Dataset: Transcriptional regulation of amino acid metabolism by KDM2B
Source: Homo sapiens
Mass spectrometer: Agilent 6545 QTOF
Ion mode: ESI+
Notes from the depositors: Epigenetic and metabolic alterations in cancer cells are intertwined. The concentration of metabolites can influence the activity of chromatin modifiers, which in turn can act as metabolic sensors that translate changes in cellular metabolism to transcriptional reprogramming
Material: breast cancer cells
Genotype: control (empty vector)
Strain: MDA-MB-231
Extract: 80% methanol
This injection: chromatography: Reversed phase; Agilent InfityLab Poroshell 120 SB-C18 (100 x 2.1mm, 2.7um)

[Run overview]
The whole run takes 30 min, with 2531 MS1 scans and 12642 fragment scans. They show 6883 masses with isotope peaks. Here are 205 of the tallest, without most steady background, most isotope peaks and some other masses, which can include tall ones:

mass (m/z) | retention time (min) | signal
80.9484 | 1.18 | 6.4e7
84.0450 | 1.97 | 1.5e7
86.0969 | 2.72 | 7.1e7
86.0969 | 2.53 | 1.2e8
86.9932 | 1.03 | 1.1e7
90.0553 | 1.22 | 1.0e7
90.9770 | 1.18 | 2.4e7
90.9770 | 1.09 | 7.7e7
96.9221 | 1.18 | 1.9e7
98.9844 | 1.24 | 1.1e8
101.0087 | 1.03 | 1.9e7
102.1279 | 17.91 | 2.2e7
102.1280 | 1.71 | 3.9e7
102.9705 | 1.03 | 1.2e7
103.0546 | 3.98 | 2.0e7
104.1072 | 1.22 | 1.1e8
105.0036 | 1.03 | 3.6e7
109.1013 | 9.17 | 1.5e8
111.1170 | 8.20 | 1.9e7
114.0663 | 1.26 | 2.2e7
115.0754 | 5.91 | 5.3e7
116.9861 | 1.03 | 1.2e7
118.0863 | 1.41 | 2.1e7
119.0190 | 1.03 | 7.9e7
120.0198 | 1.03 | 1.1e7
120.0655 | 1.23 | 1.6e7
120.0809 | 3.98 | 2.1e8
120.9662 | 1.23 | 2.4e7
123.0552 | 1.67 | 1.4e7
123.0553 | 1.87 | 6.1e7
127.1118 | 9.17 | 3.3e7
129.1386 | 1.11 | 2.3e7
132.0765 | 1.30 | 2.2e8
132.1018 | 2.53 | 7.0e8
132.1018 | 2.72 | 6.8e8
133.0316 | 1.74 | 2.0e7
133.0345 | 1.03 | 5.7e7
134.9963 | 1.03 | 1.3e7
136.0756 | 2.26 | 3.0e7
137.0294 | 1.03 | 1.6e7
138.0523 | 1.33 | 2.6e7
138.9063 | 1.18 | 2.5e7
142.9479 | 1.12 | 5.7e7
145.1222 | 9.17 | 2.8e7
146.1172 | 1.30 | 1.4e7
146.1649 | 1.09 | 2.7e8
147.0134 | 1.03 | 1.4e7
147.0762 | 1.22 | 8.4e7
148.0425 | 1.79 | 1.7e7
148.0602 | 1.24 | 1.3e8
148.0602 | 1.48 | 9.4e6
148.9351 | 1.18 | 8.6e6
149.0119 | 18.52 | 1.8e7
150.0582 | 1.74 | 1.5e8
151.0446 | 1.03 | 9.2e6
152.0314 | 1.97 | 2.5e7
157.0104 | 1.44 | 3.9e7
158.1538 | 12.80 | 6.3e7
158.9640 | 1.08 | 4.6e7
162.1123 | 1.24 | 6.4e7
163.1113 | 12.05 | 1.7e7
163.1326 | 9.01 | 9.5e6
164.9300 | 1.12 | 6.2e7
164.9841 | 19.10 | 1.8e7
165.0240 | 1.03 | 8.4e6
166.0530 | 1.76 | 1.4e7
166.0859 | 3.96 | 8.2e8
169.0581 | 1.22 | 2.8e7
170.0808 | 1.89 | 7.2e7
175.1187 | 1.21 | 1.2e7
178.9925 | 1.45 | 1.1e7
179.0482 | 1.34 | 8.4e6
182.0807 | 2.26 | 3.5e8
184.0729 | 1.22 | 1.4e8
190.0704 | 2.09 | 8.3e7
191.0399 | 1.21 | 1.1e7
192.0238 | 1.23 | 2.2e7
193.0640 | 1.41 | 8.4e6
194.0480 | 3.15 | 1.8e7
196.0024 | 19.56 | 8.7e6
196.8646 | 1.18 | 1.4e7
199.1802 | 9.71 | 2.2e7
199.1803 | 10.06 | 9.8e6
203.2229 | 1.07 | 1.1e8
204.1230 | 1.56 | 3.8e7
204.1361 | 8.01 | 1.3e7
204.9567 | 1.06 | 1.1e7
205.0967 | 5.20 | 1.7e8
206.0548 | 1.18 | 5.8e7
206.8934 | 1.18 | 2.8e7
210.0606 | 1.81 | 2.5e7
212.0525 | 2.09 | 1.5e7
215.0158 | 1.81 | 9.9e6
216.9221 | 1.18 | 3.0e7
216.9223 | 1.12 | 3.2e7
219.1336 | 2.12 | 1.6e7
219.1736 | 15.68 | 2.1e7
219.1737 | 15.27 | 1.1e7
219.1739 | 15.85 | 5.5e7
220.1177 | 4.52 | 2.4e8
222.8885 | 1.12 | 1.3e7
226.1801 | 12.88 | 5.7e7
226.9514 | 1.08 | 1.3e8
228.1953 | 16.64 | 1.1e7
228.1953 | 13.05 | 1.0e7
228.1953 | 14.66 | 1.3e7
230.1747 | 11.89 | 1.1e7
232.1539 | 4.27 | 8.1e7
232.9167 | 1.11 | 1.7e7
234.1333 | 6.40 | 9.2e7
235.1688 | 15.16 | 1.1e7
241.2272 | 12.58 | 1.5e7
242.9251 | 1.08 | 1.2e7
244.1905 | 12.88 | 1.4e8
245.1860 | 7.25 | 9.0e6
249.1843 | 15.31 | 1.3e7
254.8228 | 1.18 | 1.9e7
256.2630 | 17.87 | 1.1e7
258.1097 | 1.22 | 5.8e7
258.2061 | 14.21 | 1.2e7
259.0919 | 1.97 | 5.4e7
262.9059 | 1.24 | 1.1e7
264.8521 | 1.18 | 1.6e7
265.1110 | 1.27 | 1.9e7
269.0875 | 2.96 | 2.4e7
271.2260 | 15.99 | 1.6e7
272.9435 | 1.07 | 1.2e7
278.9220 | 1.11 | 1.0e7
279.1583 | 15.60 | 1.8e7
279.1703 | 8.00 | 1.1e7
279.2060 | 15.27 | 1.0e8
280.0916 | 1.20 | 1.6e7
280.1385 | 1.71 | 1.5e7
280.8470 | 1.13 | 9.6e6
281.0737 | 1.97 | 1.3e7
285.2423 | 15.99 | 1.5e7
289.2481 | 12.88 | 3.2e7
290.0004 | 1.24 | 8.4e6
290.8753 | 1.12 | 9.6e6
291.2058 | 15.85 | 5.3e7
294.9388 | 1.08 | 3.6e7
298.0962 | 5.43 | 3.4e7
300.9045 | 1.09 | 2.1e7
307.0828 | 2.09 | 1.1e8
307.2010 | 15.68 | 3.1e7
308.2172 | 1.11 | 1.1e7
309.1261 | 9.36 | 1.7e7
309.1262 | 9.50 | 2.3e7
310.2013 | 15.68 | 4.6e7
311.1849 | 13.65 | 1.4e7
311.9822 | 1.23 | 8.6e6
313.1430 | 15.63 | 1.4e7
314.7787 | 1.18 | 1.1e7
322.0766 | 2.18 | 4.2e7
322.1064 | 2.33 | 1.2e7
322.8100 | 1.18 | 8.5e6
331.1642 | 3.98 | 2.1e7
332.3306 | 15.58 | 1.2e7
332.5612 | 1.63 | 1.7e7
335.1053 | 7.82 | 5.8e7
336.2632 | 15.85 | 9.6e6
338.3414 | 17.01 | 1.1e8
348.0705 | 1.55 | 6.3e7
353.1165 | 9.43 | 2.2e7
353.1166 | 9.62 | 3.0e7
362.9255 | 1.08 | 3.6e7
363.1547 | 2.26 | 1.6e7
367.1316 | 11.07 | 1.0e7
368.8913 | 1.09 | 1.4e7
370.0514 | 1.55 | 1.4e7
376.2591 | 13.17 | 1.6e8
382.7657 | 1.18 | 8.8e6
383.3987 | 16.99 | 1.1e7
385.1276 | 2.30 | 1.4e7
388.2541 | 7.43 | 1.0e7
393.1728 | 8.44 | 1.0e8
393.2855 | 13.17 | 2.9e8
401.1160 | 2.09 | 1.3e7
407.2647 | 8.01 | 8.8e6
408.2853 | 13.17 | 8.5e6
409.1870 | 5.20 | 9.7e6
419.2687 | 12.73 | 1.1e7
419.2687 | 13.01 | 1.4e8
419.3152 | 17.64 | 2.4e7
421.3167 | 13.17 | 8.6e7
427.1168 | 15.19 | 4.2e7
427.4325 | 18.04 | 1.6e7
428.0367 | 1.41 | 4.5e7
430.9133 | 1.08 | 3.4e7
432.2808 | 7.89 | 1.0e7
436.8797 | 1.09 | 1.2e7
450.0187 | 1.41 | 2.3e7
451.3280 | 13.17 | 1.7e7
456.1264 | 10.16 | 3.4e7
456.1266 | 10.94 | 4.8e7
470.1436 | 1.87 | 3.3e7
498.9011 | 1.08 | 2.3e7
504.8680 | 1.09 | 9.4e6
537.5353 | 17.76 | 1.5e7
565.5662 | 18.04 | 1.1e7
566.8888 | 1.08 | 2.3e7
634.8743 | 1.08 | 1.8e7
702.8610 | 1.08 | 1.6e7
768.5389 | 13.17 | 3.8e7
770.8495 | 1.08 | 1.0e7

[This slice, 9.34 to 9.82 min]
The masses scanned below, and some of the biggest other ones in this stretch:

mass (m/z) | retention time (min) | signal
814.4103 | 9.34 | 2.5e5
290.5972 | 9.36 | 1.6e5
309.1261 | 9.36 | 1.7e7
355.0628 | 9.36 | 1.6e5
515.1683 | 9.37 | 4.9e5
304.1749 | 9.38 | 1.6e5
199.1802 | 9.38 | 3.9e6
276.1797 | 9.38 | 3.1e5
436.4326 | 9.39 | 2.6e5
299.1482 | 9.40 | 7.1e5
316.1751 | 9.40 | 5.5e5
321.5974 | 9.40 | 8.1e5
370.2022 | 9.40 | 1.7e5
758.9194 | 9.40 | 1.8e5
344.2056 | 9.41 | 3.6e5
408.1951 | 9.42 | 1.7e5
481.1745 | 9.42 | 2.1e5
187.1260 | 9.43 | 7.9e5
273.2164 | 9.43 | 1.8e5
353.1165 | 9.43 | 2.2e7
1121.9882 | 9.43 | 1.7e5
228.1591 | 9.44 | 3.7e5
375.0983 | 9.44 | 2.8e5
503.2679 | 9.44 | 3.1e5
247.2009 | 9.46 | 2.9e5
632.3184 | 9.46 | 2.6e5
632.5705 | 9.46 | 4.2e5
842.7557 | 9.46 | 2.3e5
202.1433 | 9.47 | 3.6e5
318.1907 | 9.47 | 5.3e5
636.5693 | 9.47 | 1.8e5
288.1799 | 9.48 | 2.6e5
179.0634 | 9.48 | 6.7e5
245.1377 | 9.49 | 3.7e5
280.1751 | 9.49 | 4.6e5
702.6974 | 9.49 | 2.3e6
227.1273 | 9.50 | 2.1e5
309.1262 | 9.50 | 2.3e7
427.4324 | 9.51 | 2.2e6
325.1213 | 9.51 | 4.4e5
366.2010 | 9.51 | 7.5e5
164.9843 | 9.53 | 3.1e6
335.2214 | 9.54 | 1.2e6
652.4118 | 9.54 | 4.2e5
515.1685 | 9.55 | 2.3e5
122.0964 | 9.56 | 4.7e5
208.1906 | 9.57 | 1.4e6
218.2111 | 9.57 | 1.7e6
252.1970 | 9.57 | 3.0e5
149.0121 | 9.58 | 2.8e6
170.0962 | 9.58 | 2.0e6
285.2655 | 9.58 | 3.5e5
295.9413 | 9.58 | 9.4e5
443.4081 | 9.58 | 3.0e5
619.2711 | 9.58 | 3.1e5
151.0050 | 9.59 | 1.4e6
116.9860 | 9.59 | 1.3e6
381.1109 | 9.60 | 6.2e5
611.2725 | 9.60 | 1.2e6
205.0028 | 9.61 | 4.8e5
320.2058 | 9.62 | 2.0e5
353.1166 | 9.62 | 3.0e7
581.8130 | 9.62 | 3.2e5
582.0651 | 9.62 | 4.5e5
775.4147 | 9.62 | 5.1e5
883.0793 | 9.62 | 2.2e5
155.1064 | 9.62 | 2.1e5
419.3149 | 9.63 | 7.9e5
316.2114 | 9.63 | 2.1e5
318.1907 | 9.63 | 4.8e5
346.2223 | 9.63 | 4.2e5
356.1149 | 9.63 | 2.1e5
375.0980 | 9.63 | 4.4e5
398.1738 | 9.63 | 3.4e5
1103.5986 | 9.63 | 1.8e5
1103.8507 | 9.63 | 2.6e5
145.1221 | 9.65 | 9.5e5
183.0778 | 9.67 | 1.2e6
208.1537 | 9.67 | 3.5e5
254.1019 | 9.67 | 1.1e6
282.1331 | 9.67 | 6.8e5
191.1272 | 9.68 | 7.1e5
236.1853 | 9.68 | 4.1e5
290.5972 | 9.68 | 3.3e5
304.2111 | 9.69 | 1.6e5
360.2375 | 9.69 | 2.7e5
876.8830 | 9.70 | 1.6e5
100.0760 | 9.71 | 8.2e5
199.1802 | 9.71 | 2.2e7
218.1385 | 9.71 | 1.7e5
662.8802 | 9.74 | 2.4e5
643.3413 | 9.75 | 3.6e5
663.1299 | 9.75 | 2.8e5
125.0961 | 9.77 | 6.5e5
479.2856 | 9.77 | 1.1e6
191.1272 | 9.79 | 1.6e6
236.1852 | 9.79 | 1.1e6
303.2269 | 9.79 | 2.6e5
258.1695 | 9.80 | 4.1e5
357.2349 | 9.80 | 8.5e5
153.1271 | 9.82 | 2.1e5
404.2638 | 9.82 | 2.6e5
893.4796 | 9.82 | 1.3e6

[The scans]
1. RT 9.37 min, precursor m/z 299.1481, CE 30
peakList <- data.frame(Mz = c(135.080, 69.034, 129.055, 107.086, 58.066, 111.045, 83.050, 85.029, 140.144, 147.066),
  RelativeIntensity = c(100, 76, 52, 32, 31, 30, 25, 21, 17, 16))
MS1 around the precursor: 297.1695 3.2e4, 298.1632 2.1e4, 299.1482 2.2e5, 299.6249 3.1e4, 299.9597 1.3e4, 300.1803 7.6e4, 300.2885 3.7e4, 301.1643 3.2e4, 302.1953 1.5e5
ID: Likely formula C15H22O6 ([M+H]+, ion C15H23O6+).
Candidates for C15H22O6 [M+H]+, with the chance of each:
- Cc1ccc(C2OCC(O)C(C(O)C(O)CO)O2)cc1C: 0.14
- Cc1ccc(C2OC(CO)C(O)C(C(O)CO)O2)cc1C: 0.11
- Cc1ccc(C2OCC(O)C(C(O)C(O)CO)O2)c(C)c1: 0.05
- other: 0.70
Peak formulas, by exact mass:
- m/z 69.034 C4H5O+
- m/z 83.050 C5H7O+
- m/z 85.029 C4H5O2+
- m/z 107.086 C8H11+ (loss of C7H12O6)
- m/z 111.045 C6H7O2+ (loss of C9H16O4)
- m/z 129.055 C6H9O3+ (loss of C9H14O3)
- m/z 135.080 C9H11O+ (loss of C6H12O5)
- m/z 147.066 C6H11O4+ (loss of C9H12O2)

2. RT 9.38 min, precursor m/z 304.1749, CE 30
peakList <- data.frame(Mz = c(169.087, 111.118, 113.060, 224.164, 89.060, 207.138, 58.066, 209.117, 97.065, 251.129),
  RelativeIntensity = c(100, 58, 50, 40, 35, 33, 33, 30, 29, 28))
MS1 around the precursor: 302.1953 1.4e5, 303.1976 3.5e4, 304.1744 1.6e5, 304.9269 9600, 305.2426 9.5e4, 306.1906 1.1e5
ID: Composition C14H26NO6+; not identified further.
Peak formulas, by exact mass:
- m/z 89.060 C4H9O2+
- m/z 97.065 C6H9O+
- m/z 111.118 C8H15+ (loss of C6H11NO6)
- m/z 113.060 C6H9O2+ (loss of C8H17NO4)
- m/z 169.087 C9H13O3+ (loss of C5H13NO3)
- m/z 207.138 C13H19O2+
- m/z 209.117 C12H17O3+
- m/z 251.129 C14H19O4+ (loss of 2 H2O + NH3)

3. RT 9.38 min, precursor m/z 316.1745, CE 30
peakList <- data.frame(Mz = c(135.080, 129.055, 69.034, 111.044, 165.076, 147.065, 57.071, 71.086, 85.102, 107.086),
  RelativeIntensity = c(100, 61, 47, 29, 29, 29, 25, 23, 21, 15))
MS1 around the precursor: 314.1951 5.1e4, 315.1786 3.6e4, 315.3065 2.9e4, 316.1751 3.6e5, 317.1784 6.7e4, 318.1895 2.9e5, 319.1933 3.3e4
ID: Appears at about the same time as scan 1, and together they fit one molecule, C15H22O6, as [M+H]+ there and [M+NH4]+ here. So this ion is probably C15H26NO6+.
Peak formulas, by exact mass:
- m/z 57.071 C4H9+
- m/z 69.034 C4H5O+
- m/z 71.086 C5H11+
- m/z 85.102 C6H13+
- m/z 107.086 C8H11+
- m/z 111.044 C6H7O2+
- m/z 129.055 C6H9O3+ (loss of C9H17NO3)
- m/z 135.080 C9H11O+ (loss of C6H15NO5)
- m/z 147.065 C6H11O4+ (loss of C9H15NO2)
- m/z 165.076 C6H13O5+ (loss of C9H13NO)

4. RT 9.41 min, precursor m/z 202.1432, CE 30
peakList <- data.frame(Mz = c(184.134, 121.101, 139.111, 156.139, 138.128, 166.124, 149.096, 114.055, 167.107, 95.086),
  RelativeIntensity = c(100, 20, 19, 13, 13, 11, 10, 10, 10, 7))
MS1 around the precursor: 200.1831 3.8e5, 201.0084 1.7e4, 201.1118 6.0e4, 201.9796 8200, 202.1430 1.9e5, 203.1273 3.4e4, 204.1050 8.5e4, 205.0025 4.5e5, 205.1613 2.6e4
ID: Composition C10H20NO3+; not identified further.
Peak formulas, by exact mass:
- m/z 95.086 C7H11+ (loss of C3H9NO3)
- m/z 114.055 C5H8NO2+ (loss of C5H12O)
- m/z 121.101 C9H13+
- m/z 138.128 C9H16N+ (loss of CH2O2 + H2O)
- m/z 139.111 C9H15O+ (loss of CH5NO2)
- m/z 149.096 C10H13O+ (loss of 2 H2O + NH3)
- m/z 156.139 C9H18NO+ (loss of CH2O2)
- m/z 166.124 C10H16NO+ (loss of 2 H2O)
- m/z 167.107 C10H15O2+ (loss of H2O + NH3)
- m/z 184.134 C10H18NO2+ (loss of H2O)

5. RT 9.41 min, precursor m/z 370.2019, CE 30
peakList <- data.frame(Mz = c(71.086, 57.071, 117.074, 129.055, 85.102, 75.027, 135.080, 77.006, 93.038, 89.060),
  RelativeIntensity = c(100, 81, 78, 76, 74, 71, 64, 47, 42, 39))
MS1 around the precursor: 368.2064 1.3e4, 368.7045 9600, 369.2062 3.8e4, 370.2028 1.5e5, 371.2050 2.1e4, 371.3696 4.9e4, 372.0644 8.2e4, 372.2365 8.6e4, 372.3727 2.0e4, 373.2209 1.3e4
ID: Fragments with one fitting formula: 129.055 C6H9O3+, 89.060 C4H9O2+, 85.102 C6H13+, 71.086 C5H11+. Commonly read as 89.060 (polyethylene glycol unit), though other structures fit. Formula: undetermined. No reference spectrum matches.

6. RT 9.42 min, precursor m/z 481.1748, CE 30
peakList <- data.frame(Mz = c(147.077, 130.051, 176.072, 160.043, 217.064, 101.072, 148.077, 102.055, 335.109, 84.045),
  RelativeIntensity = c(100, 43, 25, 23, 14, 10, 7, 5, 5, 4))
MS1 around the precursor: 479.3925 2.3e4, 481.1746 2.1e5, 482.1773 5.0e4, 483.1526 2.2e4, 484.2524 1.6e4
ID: Likely formula C21H28N4O7S ([M+H]+, ion C21H29N4O7S+). Class: Carboxylic acids and derivatives.
Candidates for C21H28N4O7S [M+H]+, with the chance of each:
- CC1(C)SC(C(NC(=O)Cc2ccccc2)C(=O)NC(CCC(N)=O)C(=O)O)NC1C(=O)O (in silico): 0.19
- other: 0.81
Peak formulas, by exact mass:
- m/z 84.045 C4H6NO+
- m/z 101.072 C4H9N2O+
- m/z 102.055 C4H8NO2+
- m/z 130.051 C5H8NO3+
- m/z 147.077 C5H11N2O3+
- m/z 148.077 C9H10NO+
- m/z 160.043 C6H10NO2S+
- m/z 176.072 C10H10NO2+

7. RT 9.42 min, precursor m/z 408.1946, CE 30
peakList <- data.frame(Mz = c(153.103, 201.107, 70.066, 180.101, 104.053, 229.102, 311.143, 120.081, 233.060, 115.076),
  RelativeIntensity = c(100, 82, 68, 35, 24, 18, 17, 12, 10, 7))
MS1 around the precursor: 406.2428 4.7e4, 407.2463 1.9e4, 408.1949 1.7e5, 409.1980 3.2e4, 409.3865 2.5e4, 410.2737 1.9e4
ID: Likely formula C20H29N3O4S ([M+H]+, ion C20H30N3O4S+). Class: Carboxylic acids and derivatives.
Candidates for C20H29N3O4S [M+H]+, with the chance of each:
- COC(=O)C(Cc1ccccc1)NC(=O)C(CCSC)NC(=O)C1CCCN1 (in silico): 0.22
- other: 0.78
Peak formulas, by exact mass:
- m/z 70.066 C4H8N+
- m/z 104.053 C4H10NS+
- m/z 115.076 C6H11O2+
- m/z 120.081 C8H10N+
- m/z 153.103 C8H13N2O+
- m/z 201.107 C9H17N2OS+
- m/z 233.060 C8H13N2O4S+ (loss of C12H17N)
- m/z 311.143 C15H23N2O3S+ (loss of C5H7NO)

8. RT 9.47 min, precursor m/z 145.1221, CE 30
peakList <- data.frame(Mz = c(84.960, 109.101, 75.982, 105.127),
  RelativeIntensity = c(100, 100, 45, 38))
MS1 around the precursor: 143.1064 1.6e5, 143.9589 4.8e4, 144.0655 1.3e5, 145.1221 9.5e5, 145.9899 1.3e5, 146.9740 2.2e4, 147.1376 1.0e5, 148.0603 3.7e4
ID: Likely formula C8H16O2 ([M+H]+, ion C8H17O2+). Much of the strong signal is not assigned to this ion.

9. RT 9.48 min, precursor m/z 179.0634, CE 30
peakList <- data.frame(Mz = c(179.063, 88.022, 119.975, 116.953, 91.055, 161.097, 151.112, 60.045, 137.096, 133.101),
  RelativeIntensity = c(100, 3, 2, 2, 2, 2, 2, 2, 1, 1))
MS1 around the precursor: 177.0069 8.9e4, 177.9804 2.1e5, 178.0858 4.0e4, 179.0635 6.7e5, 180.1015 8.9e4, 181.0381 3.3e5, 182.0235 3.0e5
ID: Likely inorganic or metal-containing ion. A better scan would help confirm this.

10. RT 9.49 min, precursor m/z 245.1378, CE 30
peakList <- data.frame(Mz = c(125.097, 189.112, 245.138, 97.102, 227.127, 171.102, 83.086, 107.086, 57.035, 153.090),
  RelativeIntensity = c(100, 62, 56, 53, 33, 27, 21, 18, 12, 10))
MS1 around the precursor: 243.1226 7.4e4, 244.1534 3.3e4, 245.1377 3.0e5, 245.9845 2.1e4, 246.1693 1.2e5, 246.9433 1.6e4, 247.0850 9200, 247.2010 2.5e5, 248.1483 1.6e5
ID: Composition C12H21O5+; not identified further.
Peak formulas, by exact mass:
- m/z 57.035 C3H5O+ (loss of C9H16O4)
- m/z 83.086 C6H11+ (loss of C6H10O5)
- m/z 97.102 C7H13+ (loss of C5H8O5)
- m/z 107.086 C8H11+ (loss of C4H10O5)
- m/z 125.097 C8H13O+ (loss of C4H8O4)
- m/z 171.102 C9H15O3+ (loss of C3H6O2)
- m/z 189.112 C9H17O4+ (loss of C3H4O)
- m/z 245.138 precursor

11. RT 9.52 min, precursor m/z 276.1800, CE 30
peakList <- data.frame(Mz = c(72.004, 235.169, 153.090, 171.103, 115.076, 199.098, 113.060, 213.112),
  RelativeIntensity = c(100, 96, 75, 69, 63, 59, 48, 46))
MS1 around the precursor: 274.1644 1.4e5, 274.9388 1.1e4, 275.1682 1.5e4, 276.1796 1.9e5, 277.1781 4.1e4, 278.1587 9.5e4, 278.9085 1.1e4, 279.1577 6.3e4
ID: Best ion formula, uncertain: C13H26NO5+. A better scan would help confirm this.

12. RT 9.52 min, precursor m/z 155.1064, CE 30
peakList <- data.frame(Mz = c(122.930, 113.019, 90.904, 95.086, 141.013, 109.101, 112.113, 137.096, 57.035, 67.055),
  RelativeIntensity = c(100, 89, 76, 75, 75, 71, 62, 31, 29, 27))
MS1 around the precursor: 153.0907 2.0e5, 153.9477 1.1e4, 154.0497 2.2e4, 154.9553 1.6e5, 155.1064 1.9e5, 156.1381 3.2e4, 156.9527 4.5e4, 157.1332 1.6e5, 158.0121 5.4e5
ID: Composition C9H15O2+; not identified further. May be an in-source fragment. Much of the strong signal is not assigned to this ion.

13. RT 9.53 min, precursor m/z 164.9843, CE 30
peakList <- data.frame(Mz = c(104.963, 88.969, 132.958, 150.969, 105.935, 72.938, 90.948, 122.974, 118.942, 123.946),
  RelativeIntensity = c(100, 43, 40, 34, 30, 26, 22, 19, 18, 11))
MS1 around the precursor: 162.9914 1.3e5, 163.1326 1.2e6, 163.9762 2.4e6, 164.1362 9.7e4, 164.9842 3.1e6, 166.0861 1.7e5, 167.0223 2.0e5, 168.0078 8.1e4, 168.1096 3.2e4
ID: Likely inorganic or metal-containing ion.

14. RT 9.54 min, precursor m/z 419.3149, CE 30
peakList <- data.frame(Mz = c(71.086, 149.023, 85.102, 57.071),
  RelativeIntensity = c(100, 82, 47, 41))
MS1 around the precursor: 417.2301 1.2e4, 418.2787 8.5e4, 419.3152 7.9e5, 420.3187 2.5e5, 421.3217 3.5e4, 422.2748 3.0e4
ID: Fragments with one fitting formula: 85.102 C6H13+, 71.086 C5H11+. Formula: undetermined. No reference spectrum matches.

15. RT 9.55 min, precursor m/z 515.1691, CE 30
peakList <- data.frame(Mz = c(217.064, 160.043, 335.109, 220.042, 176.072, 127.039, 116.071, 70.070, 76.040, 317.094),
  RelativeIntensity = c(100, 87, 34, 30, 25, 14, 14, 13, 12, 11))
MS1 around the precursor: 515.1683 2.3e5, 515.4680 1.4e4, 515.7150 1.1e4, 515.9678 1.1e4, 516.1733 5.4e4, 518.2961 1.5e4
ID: Losses from the precursor: C6H12O6 to 335.109. Fragments with one fitting formula: 116.071 C5H10NO2+, 76.040 C2H6NO2+. Formula: undetermined. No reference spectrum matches.

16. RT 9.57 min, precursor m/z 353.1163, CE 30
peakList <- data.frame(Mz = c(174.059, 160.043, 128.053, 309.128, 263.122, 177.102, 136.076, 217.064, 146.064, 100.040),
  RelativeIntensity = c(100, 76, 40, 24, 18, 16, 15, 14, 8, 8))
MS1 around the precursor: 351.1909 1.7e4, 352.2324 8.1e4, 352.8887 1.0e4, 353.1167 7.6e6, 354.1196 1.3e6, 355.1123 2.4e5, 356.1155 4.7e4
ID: [M+H]+ of C16H20N2O5S; best candidate, uncertain: Benzylpenicilloic acid, CC1(C)SC(C(NC(=O)Cc2ccccc2)C(=O)O)NC1C(=O)O.
Candidates for C16H20N2O5S [M+H]+, with the chance of each:
- Benzylpenicilloic acid, CC1(C)SC(C(NC(=O)Cc2ccccc2)C(=O)O)NC1C(=O)O: 0.69
- CC1(C)C(C(=O)O)N2C(=O)C(NC(=O)Cc3ccccc3)C2[SH]1O: 0.07
- other: 0.24
Peak formulas, by exact mass:
- m/z 100.040 C4H6NO2+
- m/z 128.053 C6H10NS+
- m/z 136.076 C8H10NO+
- m/z 146.064 C6H12NOS+
- m/z 160.043 C6H10NO2S+ (loss of C10H11NO3)
- m/z 174.059 C7H12NO2S+ (loss of C9H9NO3)
- m/z 177.102 C10H13N2O+ (loss of C6H8O4S)
- m/z 263.122 C14H19N2OS+ (loss of C2H2O4)
- m/z 309.128 C15H21N2O3S+ (loss of CO2)

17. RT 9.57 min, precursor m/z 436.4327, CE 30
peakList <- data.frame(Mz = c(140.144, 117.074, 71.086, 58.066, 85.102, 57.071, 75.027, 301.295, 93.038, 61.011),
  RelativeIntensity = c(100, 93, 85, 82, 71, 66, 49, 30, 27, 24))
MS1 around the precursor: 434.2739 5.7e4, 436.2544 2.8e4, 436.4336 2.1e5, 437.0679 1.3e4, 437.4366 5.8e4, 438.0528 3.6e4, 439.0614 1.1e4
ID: Fragments with one fitting formula: 140.144 C9H18N+, 85.102 C6H13+, 71.086 C5H11+. Formula: undetermined. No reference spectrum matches.

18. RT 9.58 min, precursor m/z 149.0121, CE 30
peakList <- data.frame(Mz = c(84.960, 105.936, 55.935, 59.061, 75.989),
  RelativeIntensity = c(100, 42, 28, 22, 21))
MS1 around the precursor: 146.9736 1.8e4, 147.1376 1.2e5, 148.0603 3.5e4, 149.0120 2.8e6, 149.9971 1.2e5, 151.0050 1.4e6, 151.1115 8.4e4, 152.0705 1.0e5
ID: Likely inorganic or metal-containing ion.

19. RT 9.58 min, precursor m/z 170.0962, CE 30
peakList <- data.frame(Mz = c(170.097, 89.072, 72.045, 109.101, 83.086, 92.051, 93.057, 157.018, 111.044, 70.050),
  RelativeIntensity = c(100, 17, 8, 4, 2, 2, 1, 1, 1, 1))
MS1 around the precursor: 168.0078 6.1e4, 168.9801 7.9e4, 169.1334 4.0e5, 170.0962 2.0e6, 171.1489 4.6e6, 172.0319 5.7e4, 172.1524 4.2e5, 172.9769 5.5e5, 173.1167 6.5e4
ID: Composition C12H12N+; not identified further.

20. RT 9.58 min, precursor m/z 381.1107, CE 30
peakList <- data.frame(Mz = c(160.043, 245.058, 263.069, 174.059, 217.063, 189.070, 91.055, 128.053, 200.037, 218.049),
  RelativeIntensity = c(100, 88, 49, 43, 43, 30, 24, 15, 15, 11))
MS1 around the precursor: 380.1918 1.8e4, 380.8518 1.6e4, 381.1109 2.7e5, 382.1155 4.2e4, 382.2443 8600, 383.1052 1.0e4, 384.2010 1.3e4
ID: Likely formula C17H20N2O6S ([M+H]+, ion C17H21N2O6S+). Class: Carboxylic acids and derivatives.
Candidates for C17H20N2O6S [M+H]+, with the chance of each:
- CC1(C)SC(C(NC(=O)Cc2ccccc2)C(=O)O)N(C=O)C1C(=O)O: 0.43
- other: 0.57
Peak formulas, by exact mass:
- m/z 91.055 C7H7+
- m/z 128.053 C6H10NS+
- m/z 160.043 C6H10NO2S+
- m/z 174.059 C7H12NO2S+
- m/z 218.049 C8H12NO4S+ (loss of C9H9NO2)

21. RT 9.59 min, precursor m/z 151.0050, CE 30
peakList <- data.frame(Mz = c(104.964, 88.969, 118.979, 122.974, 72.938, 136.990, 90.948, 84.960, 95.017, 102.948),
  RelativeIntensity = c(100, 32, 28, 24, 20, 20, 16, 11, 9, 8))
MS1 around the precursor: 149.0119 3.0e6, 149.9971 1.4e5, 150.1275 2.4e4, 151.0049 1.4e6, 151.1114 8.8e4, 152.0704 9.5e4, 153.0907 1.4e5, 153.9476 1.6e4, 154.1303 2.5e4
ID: Likely inorganic or metal-containing ion.

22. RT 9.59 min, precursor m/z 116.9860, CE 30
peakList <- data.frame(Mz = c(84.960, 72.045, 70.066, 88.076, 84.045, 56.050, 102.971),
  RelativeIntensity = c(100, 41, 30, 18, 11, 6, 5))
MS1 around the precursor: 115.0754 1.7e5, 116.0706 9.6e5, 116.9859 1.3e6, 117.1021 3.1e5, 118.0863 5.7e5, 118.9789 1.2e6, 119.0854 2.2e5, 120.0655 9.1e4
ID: Losses from the precursor: CH4O to 84.960. Formula: undetermined. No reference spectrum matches.

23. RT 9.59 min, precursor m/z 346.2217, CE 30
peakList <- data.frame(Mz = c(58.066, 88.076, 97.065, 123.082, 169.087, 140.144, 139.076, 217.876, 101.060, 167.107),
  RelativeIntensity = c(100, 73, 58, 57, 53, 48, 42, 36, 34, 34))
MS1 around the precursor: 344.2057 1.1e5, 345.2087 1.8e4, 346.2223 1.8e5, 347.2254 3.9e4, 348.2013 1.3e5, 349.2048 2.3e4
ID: Best ion formula, uncertain: C17H32NO6+.
Peak formulas, by exact mass:
- m/z 58.066 C3H8N+
- m/z 88.076 C4H10NO+
- m/z 97.065 C6H9O+
- m/z 101.060 C5H9O2+
- m/z 123.082 C8H11O+
- m/z 139.076 C8H11O2+
- m/z 140.144 C9H18N+
- m/z 167.107 C10H15O2+ (loss of C7H17NO4)
- m/z 169.087 C9H13O3+ (loss of C8H19NO3)

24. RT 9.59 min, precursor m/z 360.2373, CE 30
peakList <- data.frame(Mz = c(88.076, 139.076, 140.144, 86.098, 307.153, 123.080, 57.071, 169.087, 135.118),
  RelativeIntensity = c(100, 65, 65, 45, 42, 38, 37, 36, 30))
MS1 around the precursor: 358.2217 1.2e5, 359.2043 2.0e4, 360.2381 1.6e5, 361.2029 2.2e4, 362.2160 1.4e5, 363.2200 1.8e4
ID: Best ion formula, uncertain: C18H34NO6+.
Candidates for C18H30O6 [M+NH4]+, with the chance of each:
- COC1COC(=O)CCCC(C)C(OC)COC(=O)CC=CC1C: 0.12
- CC(C)(C#CC(C)(C)OOC(=O)C(C)(C)C)OOC(=O)C(C)(C)C: 0.04
- dibutyl 1,4-dioxaspiro[4.5]decane-2,3-dicarboxylate, CCCCOC(=O)C1OC2(CCCCC2)OC1C(=O)OCCCC: 0.03
- other: 0.81
Peak formulas, by exact mass:
- m/z 57.071 C4H9+
- m/z 88.076 C4H10NO+
- m/z 123.080 C8H11O+
- m/z 135.118 C10H15+
- m/z 139.076 C8H11O2+
- m/z 140.144 C9H18N+
- m/z 169.087 C9H13O3+ (loss of C9H21NO3)

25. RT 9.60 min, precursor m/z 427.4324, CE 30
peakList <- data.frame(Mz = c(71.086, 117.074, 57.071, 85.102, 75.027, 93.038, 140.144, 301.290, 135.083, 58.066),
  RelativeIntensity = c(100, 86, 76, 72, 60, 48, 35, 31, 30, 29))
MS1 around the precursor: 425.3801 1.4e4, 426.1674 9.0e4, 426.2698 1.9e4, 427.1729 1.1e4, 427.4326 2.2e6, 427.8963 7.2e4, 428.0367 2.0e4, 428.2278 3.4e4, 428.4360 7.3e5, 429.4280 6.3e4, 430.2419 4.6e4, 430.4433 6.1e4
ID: Fragments with one fitting formula: 140.144 C9H18N+, 85.102 C6H13+, 71.086 C5H11+. Formula: undetermined. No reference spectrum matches.

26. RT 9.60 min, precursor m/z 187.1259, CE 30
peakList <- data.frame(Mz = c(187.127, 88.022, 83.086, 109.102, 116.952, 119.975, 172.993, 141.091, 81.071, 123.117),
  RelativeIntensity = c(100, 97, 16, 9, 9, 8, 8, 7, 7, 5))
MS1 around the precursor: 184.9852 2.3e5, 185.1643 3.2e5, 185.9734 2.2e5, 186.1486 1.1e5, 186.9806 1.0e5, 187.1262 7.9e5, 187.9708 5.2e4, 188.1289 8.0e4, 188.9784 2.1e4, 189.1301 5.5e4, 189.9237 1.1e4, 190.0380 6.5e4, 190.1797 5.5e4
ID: [M+H]+ of C9H18N2S; best candidate, uncertain: 3-cyclohexyl-1,1-dimethylthiourea, CN(C)C(=S)NC1CCCCC1.
Candidates for C9H18N2S [M+H]+, with the chance of each:
- 3-cyclohexyl-1,1-dimethylthiourea, CN(C)C(=S)NC1CCCCC1: 0.59
- other: 0.41
Peak formulas, by exact mass:
- m/z 81.071 C6H9+ (loss of C3H10N2S)
- m/z 83.086 C6H11+ (loss of C3H8N2S)
- m/z 88.022 C3H6NS+ (loss of C6H13N)
- m/z 109.102 C8H13+ (loss of CH6N2S)
- m/z 123.117 C9H15+ (loss of H4N2S)
- m/z 187.127 precursor

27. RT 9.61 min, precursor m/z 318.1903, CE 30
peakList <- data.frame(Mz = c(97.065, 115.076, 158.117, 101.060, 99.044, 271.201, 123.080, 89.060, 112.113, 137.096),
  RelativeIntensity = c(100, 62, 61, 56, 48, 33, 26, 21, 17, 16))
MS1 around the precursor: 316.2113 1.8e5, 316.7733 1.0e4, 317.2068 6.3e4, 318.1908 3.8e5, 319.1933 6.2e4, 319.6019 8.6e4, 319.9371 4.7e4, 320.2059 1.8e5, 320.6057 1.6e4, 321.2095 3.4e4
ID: Composition C15H28NO6+; not identified further.
Peak formulas, by exact mass:
- m/z 89.060 C4H9O2+
- m/z 97.065 C6H9O+
- m/z 99.044 C5H7O2+
- m/z 101.060 C5H9O2+
- m/z 115.076 C6H11O2+
- m/z 123.080 C8H11O+ (loss of C7H17NO5)
- m/z 137.096 C9H13O+ (loss of C6H15NO5)
- m/z 158.117 C8H16NO2+ (loss of C7H12O4)

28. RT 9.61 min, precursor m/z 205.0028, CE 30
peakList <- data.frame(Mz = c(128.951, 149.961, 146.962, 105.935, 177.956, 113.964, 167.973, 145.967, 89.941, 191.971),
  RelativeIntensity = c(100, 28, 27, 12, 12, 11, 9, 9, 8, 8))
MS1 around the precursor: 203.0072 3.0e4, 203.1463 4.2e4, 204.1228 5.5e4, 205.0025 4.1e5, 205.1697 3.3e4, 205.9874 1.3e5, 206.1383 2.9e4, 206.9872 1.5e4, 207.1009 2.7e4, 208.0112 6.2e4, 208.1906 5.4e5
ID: Likely inorganic or metal-containing ion.

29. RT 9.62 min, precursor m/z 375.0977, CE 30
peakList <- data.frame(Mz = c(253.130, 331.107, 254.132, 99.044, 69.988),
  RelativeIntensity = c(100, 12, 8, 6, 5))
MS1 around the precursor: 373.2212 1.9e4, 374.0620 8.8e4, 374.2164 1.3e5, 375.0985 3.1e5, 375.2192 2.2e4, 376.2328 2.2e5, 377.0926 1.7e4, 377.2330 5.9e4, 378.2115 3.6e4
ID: Elutes with scan 16, and together they fit one molecule, C16H20N2O5S, as [M+H]+ there and [M+Na]+ here. The ion is then C16H20N2NaO5S+.

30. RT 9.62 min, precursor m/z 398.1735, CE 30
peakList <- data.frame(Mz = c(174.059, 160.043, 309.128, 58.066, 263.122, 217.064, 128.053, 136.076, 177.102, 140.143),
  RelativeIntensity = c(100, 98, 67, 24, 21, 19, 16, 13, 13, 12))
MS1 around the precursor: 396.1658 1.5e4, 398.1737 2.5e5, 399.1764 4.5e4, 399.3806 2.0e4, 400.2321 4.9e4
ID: Fragments with one fitting formula: 136.076 C8H10NO+. Formula candidates: C18H28N3O5S+ 0.48. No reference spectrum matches.

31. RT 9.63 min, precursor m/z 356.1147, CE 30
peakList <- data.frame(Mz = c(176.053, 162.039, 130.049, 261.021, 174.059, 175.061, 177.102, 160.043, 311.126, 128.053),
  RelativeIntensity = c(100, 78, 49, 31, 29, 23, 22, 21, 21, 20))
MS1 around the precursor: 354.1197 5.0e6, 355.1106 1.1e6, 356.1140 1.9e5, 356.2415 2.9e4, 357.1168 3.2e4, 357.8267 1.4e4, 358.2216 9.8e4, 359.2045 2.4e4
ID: Losses from the precursor: C6H12O6 to 176.053. Formula: undetermined. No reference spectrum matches.

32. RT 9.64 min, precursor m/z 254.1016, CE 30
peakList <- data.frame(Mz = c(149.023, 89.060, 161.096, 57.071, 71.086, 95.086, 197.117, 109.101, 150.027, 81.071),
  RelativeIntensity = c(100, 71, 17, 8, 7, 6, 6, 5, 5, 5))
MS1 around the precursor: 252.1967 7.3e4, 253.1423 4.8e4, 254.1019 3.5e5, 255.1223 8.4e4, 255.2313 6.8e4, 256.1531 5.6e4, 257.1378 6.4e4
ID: Best ion formula, uncertain: C12H16NO5+.
Peak formulas, by exact mass:
- m/z 57.071 C4H9+ (loss of C8H7NO5)
- m/z 71.086 C5H11+ (loss of C7H5NO5)
- m/z 81.071 C6H9+ (loss of C6H7NO5)
- m/z 89.060 C4H9O2+ (loss of C8H7NO3)
- m/z 95.086 C7H11+ (loss of C5H5NO5)
- m/z 109.101 C8H13+ (loss of C4H3NO5)
- m/z 149.023 C8H5O3+ (loss of C4H11NO2)
- m/z 161.096 C11H13O+ (loss of CH3NO4)

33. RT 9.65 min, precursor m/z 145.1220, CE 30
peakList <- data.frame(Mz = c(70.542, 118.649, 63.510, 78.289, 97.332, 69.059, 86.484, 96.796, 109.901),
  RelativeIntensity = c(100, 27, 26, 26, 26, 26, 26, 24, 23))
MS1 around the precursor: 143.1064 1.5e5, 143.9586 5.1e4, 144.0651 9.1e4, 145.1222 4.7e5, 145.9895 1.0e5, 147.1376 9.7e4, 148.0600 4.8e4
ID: Composition C8H17O2+; not identified further. A better scan would help confirm this. Much of the strong signal is not assigned to this ion.

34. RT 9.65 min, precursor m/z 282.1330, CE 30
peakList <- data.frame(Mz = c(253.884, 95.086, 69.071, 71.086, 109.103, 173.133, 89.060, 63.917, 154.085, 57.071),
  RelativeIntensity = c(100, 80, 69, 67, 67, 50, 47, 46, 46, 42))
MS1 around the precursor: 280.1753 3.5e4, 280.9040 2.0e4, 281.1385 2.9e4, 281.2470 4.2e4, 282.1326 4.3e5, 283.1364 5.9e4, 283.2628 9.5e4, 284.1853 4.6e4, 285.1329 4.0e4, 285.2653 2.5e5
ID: Best ion formula, uncertain: C14H20NO5+.
Peak formulas, by exact mass:
- m/z 57.071 C4H9+
- m/z 69.071 C5H9+
- m/z 71.086 C5H11+
- m/z 89.060 C4H9O2+ (loss of C10H11NO3)
- m/z 95.086 C7H11+ (loss of C7H9NO5)
- m/z 109.103 C8H13+ (loss of C6H7NO5)
- m/z 173.133 C13H17+ (loss of CH3NO5)

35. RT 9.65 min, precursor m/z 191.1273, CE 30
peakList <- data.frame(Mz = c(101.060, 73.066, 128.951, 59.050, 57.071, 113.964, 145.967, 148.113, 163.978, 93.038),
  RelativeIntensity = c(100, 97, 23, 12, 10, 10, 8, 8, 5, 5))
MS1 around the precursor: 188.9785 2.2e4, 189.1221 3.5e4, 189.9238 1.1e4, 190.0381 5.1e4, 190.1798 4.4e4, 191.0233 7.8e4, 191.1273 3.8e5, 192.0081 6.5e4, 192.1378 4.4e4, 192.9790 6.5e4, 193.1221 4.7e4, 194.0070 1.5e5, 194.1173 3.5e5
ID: Likely formula C9H18O4 ([M+H]+, ion C9H19O4+).
Peak formulas, by exact mass:
- m/z 57.071 C4H9+ (loss of C5H10O4)
- m/z 59.050 C3H7O+ (loss of C6H12O3)
- m/z 73.066 C4H9O+ (loss of C5H10O3)
- m/z 101.060 C5H9O2+ (loss of C4H10O2)

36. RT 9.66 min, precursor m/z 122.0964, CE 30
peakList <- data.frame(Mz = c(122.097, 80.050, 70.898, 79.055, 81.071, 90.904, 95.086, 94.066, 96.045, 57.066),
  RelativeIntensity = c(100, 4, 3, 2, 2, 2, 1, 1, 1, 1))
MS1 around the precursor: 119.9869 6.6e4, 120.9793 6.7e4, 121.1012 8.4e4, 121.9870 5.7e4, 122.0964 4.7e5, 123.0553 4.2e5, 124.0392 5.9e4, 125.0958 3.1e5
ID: Best ion formula, uncertain: C8H12N+.
Peak formulas, by exact mass:
- m/z 79.055 C6H7+ (loss of C2H5N)
- m/z 80.050 C5H6N+ (loss of C3H6)
- m/z 81.071 C6H9+ (loss of C2H3N)
- m/z 94.066 C6H8N+ (loss of C2H4)
- m/z 95.086 C7H11+ (loss of HCN)
- m/z 122.097 precursor

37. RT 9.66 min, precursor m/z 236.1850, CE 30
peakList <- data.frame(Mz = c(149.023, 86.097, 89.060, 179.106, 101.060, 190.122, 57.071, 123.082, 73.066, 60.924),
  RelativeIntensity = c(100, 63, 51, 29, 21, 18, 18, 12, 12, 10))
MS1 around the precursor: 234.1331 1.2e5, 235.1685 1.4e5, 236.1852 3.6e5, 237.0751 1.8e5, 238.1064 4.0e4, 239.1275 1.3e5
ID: Composition C11H26NO4+; not identified further.
Peak formulas, by exact mass:
- m/z 57.071 C4H9+ (loss of C7H17NO4)
- m/z 73.066 C4H9O+ (loss of C7H17NO3)
- m/z 86.097 C5H12N+ (loss of C6H14O4)
- m/z 89.060 C4H9O2+ (loss of C7H17NO2)
- m/z 101.060 C5H9O2+
- m/z 123.082 C8H11O+

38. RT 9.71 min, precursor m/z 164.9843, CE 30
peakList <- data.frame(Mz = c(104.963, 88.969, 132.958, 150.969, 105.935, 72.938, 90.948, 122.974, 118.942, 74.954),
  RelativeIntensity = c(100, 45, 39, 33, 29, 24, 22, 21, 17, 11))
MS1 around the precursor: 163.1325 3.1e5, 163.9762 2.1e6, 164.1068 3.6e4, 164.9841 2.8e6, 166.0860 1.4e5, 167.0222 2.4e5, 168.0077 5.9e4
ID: Likely inorganic or metal-containing ion.

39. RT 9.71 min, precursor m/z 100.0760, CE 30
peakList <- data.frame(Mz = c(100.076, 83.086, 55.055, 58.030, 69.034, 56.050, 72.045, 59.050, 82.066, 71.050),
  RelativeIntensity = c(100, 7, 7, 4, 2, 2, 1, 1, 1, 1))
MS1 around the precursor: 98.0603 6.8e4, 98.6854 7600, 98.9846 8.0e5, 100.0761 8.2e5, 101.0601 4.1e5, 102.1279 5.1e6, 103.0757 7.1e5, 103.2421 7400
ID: Best ion formula, uncertain: C5H10NO+.
Peak formulas, by exact mass:
- m/z 55.055 C4H7+ (loss of CH3NO)
- m/z 56.050 C3H6N+ (loss of C2H4O)
- m/z 58.030 C2H4NO+ (loss of C3H6)
- m/z 59.050 C3H7O+ (loss of C2H3N)
- m/z 69.034 C4H5O+ (loss of CH5N)
- m/z 71.050 C4H7O+ (loss of CH3N)
- m/z 72.045 C3H6NO+ (loss of C2H4)
- m/z 82.066 C5H8N+ (loss of H2O)
- m/z 100.076 precursor

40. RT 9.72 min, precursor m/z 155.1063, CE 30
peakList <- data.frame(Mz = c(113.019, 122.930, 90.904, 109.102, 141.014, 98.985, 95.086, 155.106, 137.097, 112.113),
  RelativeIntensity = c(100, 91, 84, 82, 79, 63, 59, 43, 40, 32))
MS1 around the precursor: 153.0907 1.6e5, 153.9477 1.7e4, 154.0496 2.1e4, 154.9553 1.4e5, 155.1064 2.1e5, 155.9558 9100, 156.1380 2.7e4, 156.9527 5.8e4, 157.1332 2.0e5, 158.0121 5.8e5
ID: Likely formula C9H14O2 ([M+H]+, ion C9H15O2+). Much of the strong signal is not assigned to this ion.

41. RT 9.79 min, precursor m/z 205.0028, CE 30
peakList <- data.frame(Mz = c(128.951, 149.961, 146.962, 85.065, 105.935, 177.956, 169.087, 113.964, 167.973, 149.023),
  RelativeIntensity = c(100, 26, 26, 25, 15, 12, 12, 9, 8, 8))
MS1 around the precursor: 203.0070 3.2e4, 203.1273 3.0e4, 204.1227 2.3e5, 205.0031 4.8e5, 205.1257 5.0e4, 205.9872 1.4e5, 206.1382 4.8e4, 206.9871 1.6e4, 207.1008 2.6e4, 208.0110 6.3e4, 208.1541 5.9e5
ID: Likely inorganic or metal-containing ion.

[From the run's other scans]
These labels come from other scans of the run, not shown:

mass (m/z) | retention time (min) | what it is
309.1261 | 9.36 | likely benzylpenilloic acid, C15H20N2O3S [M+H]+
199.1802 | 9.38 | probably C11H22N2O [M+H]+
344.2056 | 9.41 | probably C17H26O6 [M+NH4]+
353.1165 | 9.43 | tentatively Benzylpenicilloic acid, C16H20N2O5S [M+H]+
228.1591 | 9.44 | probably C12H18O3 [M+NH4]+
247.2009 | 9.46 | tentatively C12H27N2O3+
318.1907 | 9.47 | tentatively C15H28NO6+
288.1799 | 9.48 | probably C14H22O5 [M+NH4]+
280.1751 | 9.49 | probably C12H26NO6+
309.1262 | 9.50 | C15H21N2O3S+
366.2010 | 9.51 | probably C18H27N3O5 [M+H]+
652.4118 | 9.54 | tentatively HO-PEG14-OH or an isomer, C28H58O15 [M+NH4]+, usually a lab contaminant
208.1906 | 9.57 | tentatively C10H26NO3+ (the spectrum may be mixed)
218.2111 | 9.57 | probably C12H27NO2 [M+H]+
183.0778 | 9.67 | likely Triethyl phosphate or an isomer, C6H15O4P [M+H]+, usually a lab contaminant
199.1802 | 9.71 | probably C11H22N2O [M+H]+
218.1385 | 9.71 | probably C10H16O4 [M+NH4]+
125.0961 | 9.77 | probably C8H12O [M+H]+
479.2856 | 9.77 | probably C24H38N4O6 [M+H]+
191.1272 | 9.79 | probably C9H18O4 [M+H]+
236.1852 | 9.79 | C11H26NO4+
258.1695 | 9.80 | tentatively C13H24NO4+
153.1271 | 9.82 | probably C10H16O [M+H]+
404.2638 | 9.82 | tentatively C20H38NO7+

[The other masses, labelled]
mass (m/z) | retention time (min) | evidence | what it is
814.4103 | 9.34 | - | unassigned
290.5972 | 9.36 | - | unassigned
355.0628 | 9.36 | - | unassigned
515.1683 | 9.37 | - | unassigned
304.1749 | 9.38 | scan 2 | C14H26NO6+
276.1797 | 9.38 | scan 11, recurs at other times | tentatively C13H26NO5+ (perhaps background, or a peak's tail)
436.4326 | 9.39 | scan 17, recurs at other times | unassigned (perhaps background, or a peak's tail)
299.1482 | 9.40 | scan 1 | probably C15H22O6 [M+H]+
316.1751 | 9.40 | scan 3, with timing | probably [M+NH4]+ of the molecule that gives 299.1482 (C15H22O6)
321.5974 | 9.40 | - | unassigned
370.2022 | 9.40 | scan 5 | unassigned
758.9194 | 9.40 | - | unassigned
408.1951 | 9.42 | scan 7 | probably C20H29N3O4S [M+H]+
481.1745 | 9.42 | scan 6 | probably C21H28N4O7S [M+H]+
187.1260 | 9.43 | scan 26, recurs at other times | tentatively 3-cyclohexyl-1,1-dimethylthiourea, C9H18N2S [M+H]+ (perhaps background, or a peak's tail)
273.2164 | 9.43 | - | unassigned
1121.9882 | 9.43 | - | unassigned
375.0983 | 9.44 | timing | probably [M+Na]+ of the molecule that gives 353.1165 (tentatively Benzylpenicilloic acid)
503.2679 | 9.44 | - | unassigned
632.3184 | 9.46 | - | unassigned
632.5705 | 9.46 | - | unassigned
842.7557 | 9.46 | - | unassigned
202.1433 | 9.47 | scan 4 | C10H20NO3+
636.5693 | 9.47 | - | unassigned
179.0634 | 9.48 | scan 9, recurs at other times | probably an inorganic or metal-containing ion (perhaps background, or a peak's tail)
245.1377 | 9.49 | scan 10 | C12H21O5+
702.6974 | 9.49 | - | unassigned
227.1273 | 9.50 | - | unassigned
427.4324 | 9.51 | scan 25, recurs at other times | unassigned (perhaps background, or a peak's tail)
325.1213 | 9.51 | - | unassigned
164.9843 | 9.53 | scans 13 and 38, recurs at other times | probably an inorganic or metal-containing ion (perhaps background, or a peak's tail)
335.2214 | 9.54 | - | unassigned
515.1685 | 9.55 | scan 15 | unassigned
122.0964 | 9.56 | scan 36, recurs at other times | tentatively C8H12N+ (perhaps background, or a peak's tail)
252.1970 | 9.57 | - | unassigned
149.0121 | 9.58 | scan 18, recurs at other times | probably an inorganic or metal-containing ion (perhaps background, or a peak's tail)
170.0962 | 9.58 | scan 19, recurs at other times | probably C12H12N+ (perhaps background, or a peak's tail)
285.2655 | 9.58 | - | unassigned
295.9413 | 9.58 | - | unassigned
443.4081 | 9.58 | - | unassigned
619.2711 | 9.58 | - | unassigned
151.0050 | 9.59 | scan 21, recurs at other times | probably an inorganic or metal-containing ion (perhaps background, or a peak's tail)
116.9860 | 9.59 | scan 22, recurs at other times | unassigned (perhaps background, or a peak's tail)
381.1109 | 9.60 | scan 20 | probably C17H20N2O6S [M+H]+
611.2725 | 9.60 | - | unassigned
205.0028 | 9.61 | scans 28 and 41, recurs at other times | probably an inorganic or metal-containing ion (perhaps background, or a peak's tail)
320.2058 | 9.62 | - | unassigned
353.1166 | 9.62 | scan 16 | tentatively Benzylpenicilloic acid, C16H20N2O5S [M+H]+
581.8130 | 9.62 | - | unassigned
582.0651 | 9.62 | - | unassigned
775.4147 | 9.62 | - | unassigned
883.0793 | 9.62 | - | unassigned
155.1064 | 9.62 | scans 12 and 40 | probably C9H14O2 [M+H]+ (the spectrum may be mixed)
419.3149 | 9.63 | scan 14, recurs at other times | unassigned (perhaps background, or a peak's tail)
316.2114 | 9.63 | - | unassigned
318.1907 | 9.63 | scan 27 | C15H28NO6+
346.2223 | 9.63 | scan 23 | tentatively C17H32NO6+
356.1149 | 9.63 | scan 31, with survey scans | probably an isotope peak of 353.1166
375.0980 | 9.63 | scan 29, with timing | probably [M+Na]+ of the molecule that gives 353.1166 (tentatively Benzylpenicilloic acid)
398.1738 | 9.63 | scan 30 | unassigned
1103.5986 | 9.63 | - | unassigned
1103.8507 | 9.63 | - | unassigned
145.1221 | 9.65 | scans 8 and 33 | probably C8H16O2 [M+H]+ (the spectrum may be mixed)
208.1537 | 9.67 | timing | probably [M+NH4]+ of the molecule that gives 191.1272 (C9H18O4)
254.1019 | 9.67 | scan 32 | tentatively C12H16NO5+
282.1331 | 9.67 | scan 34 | tentatively C14H20NO5+
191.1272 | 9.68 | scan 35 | probably C9H18O4 [M+H]+
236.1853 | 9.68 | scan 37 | C11H26NO4+
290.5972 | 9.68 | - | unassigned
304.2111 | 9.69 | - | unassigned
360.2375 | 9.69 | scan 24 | tentatively C18H34NO6+
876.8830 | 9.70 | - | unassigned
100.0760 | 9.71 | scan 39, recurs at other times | tentatively C5H10NO+ (perhaps background, or a peak's tail)
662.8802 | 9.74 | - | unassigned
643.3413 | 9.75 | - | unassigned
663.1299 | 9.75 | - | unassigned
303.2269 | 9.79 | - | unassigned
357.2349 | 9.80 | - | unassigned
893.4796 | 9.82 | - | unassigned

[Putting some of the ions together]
- At 9.40 min, 2 masses probably come from one molecule, C15H22O6: 299.1482 [M+H]+ and 316.1751 [M+NH4]+.
- At 9.43 min, 2 masses probably come from one molecule, tentatively Benzylpenicilloic acid (C16H20N2O5S): 353.1165 [M+H]+ and 375.0983 [M+Na]+.
- At 9.62 min, 2 masses probably come from one molecule, tentatively Benzylpenicilloic acid (C16H20N2O5S): 353.1166 [M+H]+ and 375.0980 [M+Na]+.
- At 9.68 min, 2 masses probably come from one molecule, C9H18O4: 191.1272 [M+H]+ and 208.1537 [M+NH4]+.